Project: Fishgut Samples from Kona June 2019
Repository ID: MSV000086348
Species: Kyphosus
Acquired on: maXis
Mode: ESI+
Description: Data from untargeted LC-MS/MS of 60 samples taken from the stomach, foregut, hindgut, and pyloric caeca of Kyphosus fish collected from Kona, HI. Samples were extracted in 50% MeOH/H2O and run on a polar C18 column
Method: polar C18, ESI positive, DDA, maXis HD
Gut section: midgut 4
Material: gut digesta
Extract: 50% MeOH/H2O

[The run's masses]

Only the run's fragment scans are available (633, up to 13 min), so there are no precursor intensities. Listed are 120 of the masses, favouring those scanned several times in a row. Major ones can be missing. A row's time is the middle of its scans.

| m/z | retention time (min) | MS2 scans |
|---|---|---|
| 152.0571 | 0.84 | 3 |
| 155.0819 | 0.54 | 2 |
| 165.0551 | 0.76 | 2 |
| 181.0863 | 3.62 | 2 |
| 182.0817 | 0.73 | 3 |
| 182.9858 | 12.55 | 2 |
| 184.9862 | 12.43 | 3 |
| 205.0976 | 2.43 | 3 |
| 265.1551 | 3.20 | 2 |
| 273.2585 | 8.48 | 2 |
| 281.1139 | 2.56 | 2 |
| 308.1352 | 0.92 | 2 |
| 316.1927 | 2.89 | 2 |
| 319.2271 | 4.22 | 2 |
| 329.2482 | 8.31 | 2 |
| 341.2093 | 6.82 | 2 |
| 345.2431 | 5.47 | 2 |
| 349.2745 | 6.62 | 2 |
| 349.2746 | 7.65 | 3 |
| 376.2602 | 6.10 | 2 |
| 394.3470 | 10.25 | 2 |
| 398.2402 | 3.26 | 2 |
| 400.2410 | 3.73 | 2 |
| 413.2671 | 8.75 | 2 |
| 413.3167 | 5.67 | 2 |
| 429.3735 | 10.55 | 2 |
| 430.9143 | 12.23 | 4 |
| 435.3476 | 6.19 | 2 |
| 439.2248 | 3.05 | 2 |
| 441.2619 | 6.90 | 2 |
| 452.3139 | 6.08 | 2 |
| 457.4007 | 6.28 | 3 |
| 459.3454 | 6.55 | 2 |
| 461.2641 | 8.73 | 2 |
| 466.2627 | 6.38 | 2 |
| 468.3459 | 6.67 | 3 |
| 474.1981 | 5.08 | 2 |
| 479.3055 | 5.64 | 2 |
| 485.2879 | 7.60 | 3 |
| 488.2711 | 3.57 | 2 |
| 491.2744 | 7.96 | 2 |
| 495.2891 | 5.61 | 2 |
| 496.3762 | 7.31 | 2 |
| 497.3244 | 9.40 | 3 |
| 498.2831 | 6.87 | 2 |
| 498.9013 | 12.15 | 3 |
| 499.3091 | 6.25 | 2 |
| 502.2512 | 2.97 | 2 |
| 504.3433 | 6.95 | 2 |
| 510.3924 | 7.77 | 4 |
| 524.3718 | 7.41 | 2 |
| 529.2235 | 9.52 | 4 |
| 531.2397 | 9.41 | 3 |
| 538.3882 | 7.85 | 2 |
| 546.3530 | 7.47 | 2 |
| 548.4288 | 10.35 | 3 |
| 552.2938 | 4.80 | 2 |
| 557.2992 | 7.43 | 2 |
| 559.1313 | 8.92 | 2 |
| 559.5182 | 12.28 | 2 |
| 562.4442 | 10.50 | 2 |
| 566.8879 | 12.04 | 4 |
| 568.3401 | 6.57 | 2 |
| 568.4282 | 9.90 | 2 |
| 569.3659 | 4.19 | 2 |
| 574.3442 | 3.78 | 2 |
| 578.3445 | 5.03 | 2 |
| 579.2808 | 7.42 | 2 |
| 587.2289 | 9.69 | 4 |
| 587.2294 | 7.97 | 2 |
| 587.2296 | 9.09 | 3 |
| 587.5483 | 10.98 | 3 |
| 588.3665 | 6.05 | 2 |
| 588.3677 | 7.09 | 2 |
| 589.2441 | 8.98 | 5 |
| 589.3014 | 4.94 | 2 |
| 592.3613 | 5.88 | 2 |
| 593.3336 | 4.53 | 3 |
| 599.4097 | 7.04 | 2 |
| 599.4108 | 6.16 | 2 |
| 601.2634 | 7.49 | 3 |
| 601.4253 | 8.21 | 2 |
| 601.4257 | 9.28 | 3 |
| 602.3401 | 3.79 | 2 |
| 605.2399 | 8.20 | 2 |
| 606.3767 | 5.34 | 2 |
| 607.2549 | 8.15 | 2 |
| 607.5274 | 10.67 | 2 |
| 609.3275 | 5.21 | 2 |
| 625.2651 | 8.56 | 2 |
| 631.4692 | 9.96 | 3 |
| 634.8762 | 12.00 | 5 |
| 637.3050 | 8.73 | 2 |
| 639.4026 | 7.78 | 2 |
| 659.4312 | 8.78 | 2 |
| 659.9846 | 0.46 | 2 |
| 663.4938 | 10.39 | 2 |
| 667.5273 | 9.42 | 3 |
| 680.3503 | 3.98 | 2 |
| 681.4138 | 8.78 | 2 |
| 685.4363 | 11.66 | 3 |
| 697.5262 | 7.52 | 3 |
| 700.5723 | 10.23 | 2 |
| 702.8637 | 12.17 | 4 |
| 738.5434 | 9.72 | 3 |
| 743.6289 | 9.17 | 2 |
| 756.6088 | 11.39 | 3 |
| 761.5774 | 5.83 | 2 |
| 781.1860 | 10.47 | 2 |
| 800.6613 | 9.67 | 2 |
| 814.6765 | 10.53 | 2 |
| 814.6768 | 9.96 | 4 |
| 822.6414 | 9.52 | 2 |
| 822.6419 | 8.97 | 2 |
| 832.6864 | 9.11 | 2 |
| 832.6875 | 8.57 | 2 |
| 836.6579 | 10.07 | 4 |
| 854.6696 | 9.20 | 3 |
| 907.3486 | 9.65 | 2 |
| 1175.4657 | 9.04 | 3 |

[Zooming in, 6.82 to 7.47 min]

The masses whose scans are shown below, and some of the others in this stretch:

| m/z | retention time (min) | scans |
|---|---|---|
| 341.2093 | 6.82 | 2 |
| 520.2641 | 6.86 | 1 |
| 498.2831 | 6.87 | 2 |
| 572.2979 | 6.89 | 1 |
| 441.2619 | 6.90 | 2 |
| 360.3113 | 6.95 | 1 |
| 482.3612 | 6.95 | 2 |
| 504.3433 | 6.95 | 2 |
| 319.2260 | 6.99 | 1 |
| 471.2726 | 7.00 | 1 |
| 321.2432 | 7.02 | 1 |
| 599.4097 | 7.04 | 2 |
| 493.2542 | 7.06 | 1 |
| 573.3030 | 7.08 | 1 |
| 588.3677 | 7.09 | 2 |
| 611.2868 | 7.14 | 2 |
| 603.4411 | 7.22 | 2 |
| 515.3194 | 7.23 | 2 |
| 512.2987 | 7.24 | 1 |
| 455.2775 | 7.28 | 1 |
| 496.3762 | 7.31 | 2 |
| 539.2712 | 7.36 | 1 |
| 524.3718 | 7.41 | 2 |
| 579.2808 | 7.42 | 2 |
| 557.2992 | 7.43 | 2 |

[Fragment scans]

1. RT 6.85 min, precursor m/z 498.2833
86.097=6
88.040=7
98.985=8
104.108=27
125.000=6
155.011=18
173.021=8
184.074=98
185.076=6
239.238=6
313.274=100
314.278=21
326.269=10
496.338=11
A weak lead: LPS 16:0, C22H44NO9P, [M+H]+. (p = 0.68).
Fragment ions: 86.097 C5H12N+; 88.040 C3H6NO2+; 98.985 H4O4P+; 104.108 C5H14NO+; 125.000 C2H6O4P+; 155.011 C3H8O5P+; 173.021 C3H10O6P+; 184.074 C5H15NO4P+; 239.238 C16H31O+; 313.274 C19H37O3+; 326.269 C19H36NO3+

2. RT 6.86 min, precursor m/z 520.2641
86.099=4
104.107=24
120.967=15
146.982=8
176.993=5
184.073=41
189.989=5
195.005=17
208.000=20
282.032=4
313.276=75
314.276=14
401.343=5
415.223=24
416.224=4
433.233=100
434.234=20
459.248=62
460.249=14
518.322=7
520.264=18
Appears at about the same time as scan 1, and the two masses fit one molecule, C22H44NO9P, as [M+H]+ there and [M+Na]+ here. A weak lead: LPS 16:0, C22H44NO9P, [M+Na]+. (p = 0.53).
Fragment ions: 104.107 C5H14NO+; 146.982 C2H5NaO4P+; 176.993 C3H7NaO5P+; 189.989 C3H6NNaO5P+; 313.276 C19H37O3+; 415.223 C19H37NaO6P+; 433.233 C19H39NaO7P+; 459.248 C21H41NaO7P+; 520.264 C22H44NNaO9P+ precursor

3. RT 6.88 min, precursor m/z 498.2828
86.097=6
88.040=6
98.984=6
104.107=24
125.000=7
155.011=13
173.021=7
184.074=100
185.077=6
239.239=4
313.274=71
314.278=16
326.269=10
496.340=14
A weak lead: LPS 16:0, C22H44NO9P, [M+H]+. (p = 0.54).
Fragment ions: 86.097 C5H12N+; 88.040 C3H6NO2+; 98.984 H4O4P+; 104.107 C5H14NO+; 125.000 C2H6O4P+; 155.011 C3H8O5P+; 173.021 C3H10O6P+; 184.074 C5H15NO4P+; 313.274 C19H37O3+; 326.269 C19H36NO3+

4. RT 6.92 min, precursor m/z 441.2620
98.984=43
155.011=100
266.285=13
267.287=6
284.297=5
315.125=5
A weak lead: LPG O-14:1, C20H41O8P, [M+H]+. (p = 0.55).
Fragment ions: 98.984 H4O4P+; 155.011 C3H8O5P+

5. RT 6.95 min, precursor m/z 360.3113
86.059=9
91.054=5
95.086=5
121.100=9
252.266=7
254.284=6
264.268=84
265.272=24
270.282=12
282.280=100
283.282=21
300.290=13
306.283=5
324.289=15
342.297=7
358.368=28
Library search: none. Formula: undetermined. Neutral losses: C2H4O2 to 300.290. Small ions: 95.086 C7H11+, 91.054 C7H7+.

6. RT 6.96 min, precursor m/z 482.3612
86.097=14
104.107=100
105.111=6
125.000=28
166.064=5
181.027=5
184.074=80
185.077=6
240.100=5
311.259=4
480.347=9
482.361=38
C24H52NO6P, seen as [M+H]+: LPC O-16:0.
Fragment ions: 86.097 C5H12N+; 104.107 C5H14NO+; 125.000 C2H6O4P+; 166.064 C5H13NO3P+; 184.074 C5H15NO4P+; 482.361 C24H53NO6P+ precursor

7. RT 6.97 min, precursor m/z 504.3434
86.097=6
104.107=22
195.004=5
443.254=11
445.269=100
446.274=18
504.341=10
Comes out with scan 6, and the two masses fit one molecule, C24H52NO6P, as [M+H]+ there and [M+Na]+ here. A weak lead: LPC O-16:0, C24H52NO6P, [M+Na]+. (p = 0.62).
Fragment ions: 86.097 C5H12N+; 104.107 C5H14NO+; 195.004 C3H9NaO6P+; 445.269 C21H43NaO6P+; 504.341 C24H52NNaO6P+ precursor

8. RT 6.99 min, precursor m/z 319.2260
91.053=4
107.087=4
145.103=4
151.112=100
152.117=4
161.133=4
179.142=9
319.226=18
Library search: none. Candidate ion formulas, none certain: C20H31O3+, score 0.27. Small ions: 151.112 C10H15O+.

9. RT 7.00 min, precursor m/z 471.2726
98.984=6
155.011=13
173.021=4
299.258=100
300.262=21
Lipid LPG 15:0 (C21H43O9P, [M+H]+); chains and positions are not fixed. (p = 0.96).
Fragment ions: 98.984 H4O4P+; 155.011 C3H8O5P+; 173.021 C3H10O6P+; 299.258 C18H35O3+

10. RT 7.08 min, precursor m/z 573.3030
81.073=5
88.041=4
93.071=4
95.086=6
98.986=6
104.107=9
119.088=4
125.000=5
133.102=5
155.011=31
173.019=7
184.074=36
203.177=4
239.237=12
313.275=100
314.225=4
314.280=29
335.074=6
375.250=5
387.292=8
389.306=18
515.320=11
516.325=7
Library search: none. Formula: undetermined. Small ions: 104.107 C5H14NO+, 95.086 C7H11+.

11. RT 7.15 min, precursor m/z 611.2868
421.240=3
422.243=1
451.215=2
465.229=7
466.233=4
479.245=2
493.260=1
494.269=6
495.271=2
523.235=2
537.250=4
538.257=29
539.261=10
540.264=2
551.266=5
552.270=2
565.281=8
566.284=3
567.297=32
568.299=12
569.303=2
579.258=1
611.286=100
C35H39N4O6+; most likely C35H38N4O6 as [M+H]+. No structure assigned. (p = 0.96). Likely class: Tetrapyrroles and derivatives.
Fragment ions: 466.233 C26H32N3O5+; 494.269 C33H36NO3+; 523.235 C31H31N4O4+; 537.250 C32H33N4O4+; 538.257 C32H34N4O4+•; 551.266 C33H35N4O4+; 565.281 C34H37N4O4+; 567.297 C34H39N4O4+; 611.286 C35H39N4O6+ precursor

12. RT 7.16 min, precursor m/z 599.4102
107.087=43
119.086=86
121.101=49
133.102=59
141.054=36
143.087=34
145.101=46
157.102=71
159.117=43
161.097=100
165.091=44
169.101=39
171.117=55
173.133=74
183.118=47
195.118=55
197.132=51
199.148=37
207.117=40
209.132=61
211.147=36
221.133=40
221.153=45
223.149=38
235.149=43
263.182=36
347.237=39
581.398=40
Composition C40H55O4+; not identified further. (p = 0.99). Likely class: Prenol lipids.
Fragment ions: 107.087 C8H11+; 119.086 C9H11+; 121.101 C9H13+; 133.102 C10H13+; 141.054 C7H9O3+; 143.087 C11H11+; 145.101 C11H13+; 157.102 C12H13+; 159.117 C12H15+; 161.097 C11H13O+; 165.091 C10H13O2+; 169.101 C13H13+; 171.117 C13H15+; 173.133 C13H17+; 183.118 C14H15+; 195.118 C15H15+; 199.148 C15H19+; 207.117 C16H15+; 209.132 C16H17+; 221.133 C17H17+; 223.149 C17H19+; 235.149 C18H19+; 347.237 C25H31O+

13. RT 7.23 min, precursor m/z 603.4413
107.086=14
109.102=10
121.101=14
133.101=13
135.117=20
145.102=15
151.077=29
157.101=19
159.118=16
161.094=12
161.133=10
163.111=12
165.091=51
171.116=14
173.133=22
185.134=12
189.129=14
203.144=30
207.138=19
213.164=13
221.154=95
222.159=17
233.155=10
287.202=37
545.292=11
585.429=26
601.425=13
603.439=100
Tentative composition C40H59O4+. (p = 0.89). Likely class: Prenol lipids.
Fragment ions: 107.086 C8H11+; 109.102 C8H13+; 121.101 C9H13+; 133.101 C10H13+; 135.117 C10H15+; 145.102 C11H13+; 151.077 C9H11O2+; 157.101 C12H13+; 159.118 C12H15+; 161.133 C12H17+; 165.091 C10H13O2+; 173.133 C13H17+; 185.134 C14H17+; 189.129 C13H17O+; 203.144 C14H19O+; 207.138 C13H19O2+; 213.164 C16H21+; 221.154 C14H21O2+; 233.155 C15H21O2+; 287.202 C19H27O2+; 585.429 C40H57O3+; 603.439 C40H59O4+ precursor

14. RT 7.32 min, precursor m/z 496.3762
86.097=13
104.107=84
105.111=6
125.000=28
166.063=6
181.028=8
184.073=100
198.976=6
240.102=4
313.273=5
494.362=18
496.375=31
Likely the lipid LPC O-17:0 (C25H54NO6P, [M+H]+). (p = 0.76).
Fragment ions: 86.097 C5H12N+; 104.107 C5H14NO+; 125.000 C2H6O4P+; 166.063 C5H13NO3P+; 184.073 C5H15NO4P+; 496.375 C25H55NO6P+ precursor

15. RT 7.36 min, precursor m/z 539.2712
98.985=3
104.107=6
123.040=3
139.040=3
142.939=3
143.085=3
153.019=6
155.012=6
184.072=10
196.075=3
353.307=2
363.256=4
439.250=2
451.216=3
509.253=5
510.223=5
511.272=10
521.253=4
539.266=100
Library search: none. Formula: undetermined. Small ions: 139.040 C7H7O3+, 104.107 C5H14NO+. Commonly read as 104.107 (choline), though other structures fit.

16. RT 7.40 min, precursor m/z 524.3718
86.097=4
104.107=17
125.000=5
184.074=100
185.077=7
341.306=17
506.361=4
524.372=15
Lipid: LPC 18:0 (C26H54NO7P, [M+H]+).
Fragment ions: 86.097 C5H12N+; 104.107 C5H14NO+; 125.000 C2H6O4P+; 184.074 C5H15NO4P+; 341.306 C21H41O3+; 506.361 C26H53NO6P+; 524.372 C26H55NO7P+ precursor

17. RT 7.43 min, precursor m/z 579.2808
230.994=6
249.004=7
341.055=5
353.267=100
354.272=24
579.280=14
Likely the lipid SQMG 16:0 (C25H48O11S, [M+Na]+). (p = 0.75).
Fragment ions: 341.055 C11H17O10S+; 353.267 C19H38NaO4+; 579.280 C25H48NaO11S+ precursor

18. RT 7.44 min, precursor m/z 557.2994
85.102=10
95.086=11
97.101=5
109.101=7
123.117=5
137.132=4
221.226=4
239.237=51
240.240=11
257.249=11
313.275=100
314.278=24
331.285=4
Comes out with scan 17, and the two masses fit one molecule, C25H48O11S, as [M+Na]+ there and [M+H]+ here. A weak lead: SQMG 16:0, C25H48O11S, [M+H]+. (p = 0.66).
Fragment ions: 85.102 C6H13+; 95.086 C7H11+; 97.101 C7H13+; 109.101 C8H13+; 123.117 C9H15+; 221.226 C16H29+; 239.237 C16H31O+; 257.249 C16H33O2+; 313.275 C19H37O3+; 331.285 C19H39O4+

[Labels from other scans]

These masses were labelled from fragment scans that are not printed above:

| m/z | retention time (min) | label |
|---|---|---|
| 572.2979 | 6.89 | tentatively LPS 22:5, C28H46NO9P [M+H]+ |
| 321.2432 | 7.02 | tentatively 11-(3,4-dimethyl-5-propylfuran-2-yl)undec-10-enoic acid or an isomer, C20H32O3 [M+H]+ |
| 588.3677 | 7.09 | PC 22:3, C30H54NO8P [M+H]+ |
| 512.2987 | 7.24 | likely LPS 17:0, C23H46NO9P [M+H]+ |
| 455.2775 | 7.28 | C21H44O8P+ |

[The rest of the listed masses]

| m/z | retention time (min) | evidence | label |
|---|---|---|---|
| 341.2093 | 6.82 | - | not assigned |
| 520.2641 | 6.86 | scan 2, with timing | probably [M+Na]+ of the molecule that gives 498.2831 (tentatively LPS 16:0) |
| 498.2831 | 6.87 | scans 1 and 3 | tentatively LPS 16:0, C22H44NO9P [M+H]+ |
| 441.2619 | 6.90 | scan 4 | tentatively LPG O-14:1, C20H41O8P [M+H]+ |
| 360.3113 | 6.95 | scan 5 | not assigned |
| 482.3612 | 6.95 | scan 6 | putatively LPC O-16:0, C24H52NO6P [M+H]+ |
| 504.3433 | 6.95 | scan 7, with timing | probably [M+Na]+ of the molecule that gives 482.3612 (putatively LPC O-16:0) |
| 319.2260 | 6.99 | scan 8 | not assigned |
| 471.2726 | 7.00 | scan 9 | LPG 15:0, C21H43O9P [M+H]+ |
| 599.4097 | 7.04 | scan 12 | C40H55O4+ |
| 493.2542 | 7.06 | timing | probably [M+Na]+ of the molecule that gives 471.2726 (LPG 15:0) |
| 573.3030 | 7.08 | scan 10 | not assigned |
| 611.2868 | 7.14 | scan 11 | probably C35H38N4O6 [M+H]+ |
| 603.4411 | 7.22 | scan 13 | tentatively C40H59O4+ |
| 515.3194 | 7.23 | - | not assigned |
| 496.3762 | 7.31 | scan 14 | likely LPC O-17:0, C25H54NO6P [M+H]+ |
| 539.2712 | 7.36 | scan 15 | not assigned |
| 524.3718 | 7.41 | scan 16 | LPC 18:0, C26H54NO7P [M+H]+ |
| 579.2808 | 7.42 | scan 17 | likely SQMG 16:0, C25H48O11S [M+Na]+ |
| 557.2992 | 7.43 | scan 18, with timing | probably [M+H]+ of the molecule that gives 579.2808 (likely SQMG 16:0) |

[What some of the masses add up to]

- At 6.87 min, 2 masses probably come from one molecule, tentatively LPS 16:0 (C22H44NO9P): 498.2831 [M+H]+ and 520.2641 [M+Na]+.
- At 6.95 min, 2 masses probably come from one molecule, putatively LPC O-16:0 (C24H52NO6P): 482.3612 [M+H]+ and 504.3433 [M+Na]+.
- At 7.00 min, 2 masses probably come from one molecule, LPG 15:0 (C21H43O9P): 471.2726 [M+H]+ and 493.2542 [M+Na]+.
- At 7.42 min, 2 masses probably come from one molecule, likely SQMG 16:0 (C25H48O11S): 579.2808 [M+Na]+ and 557.2992 [M+H]+.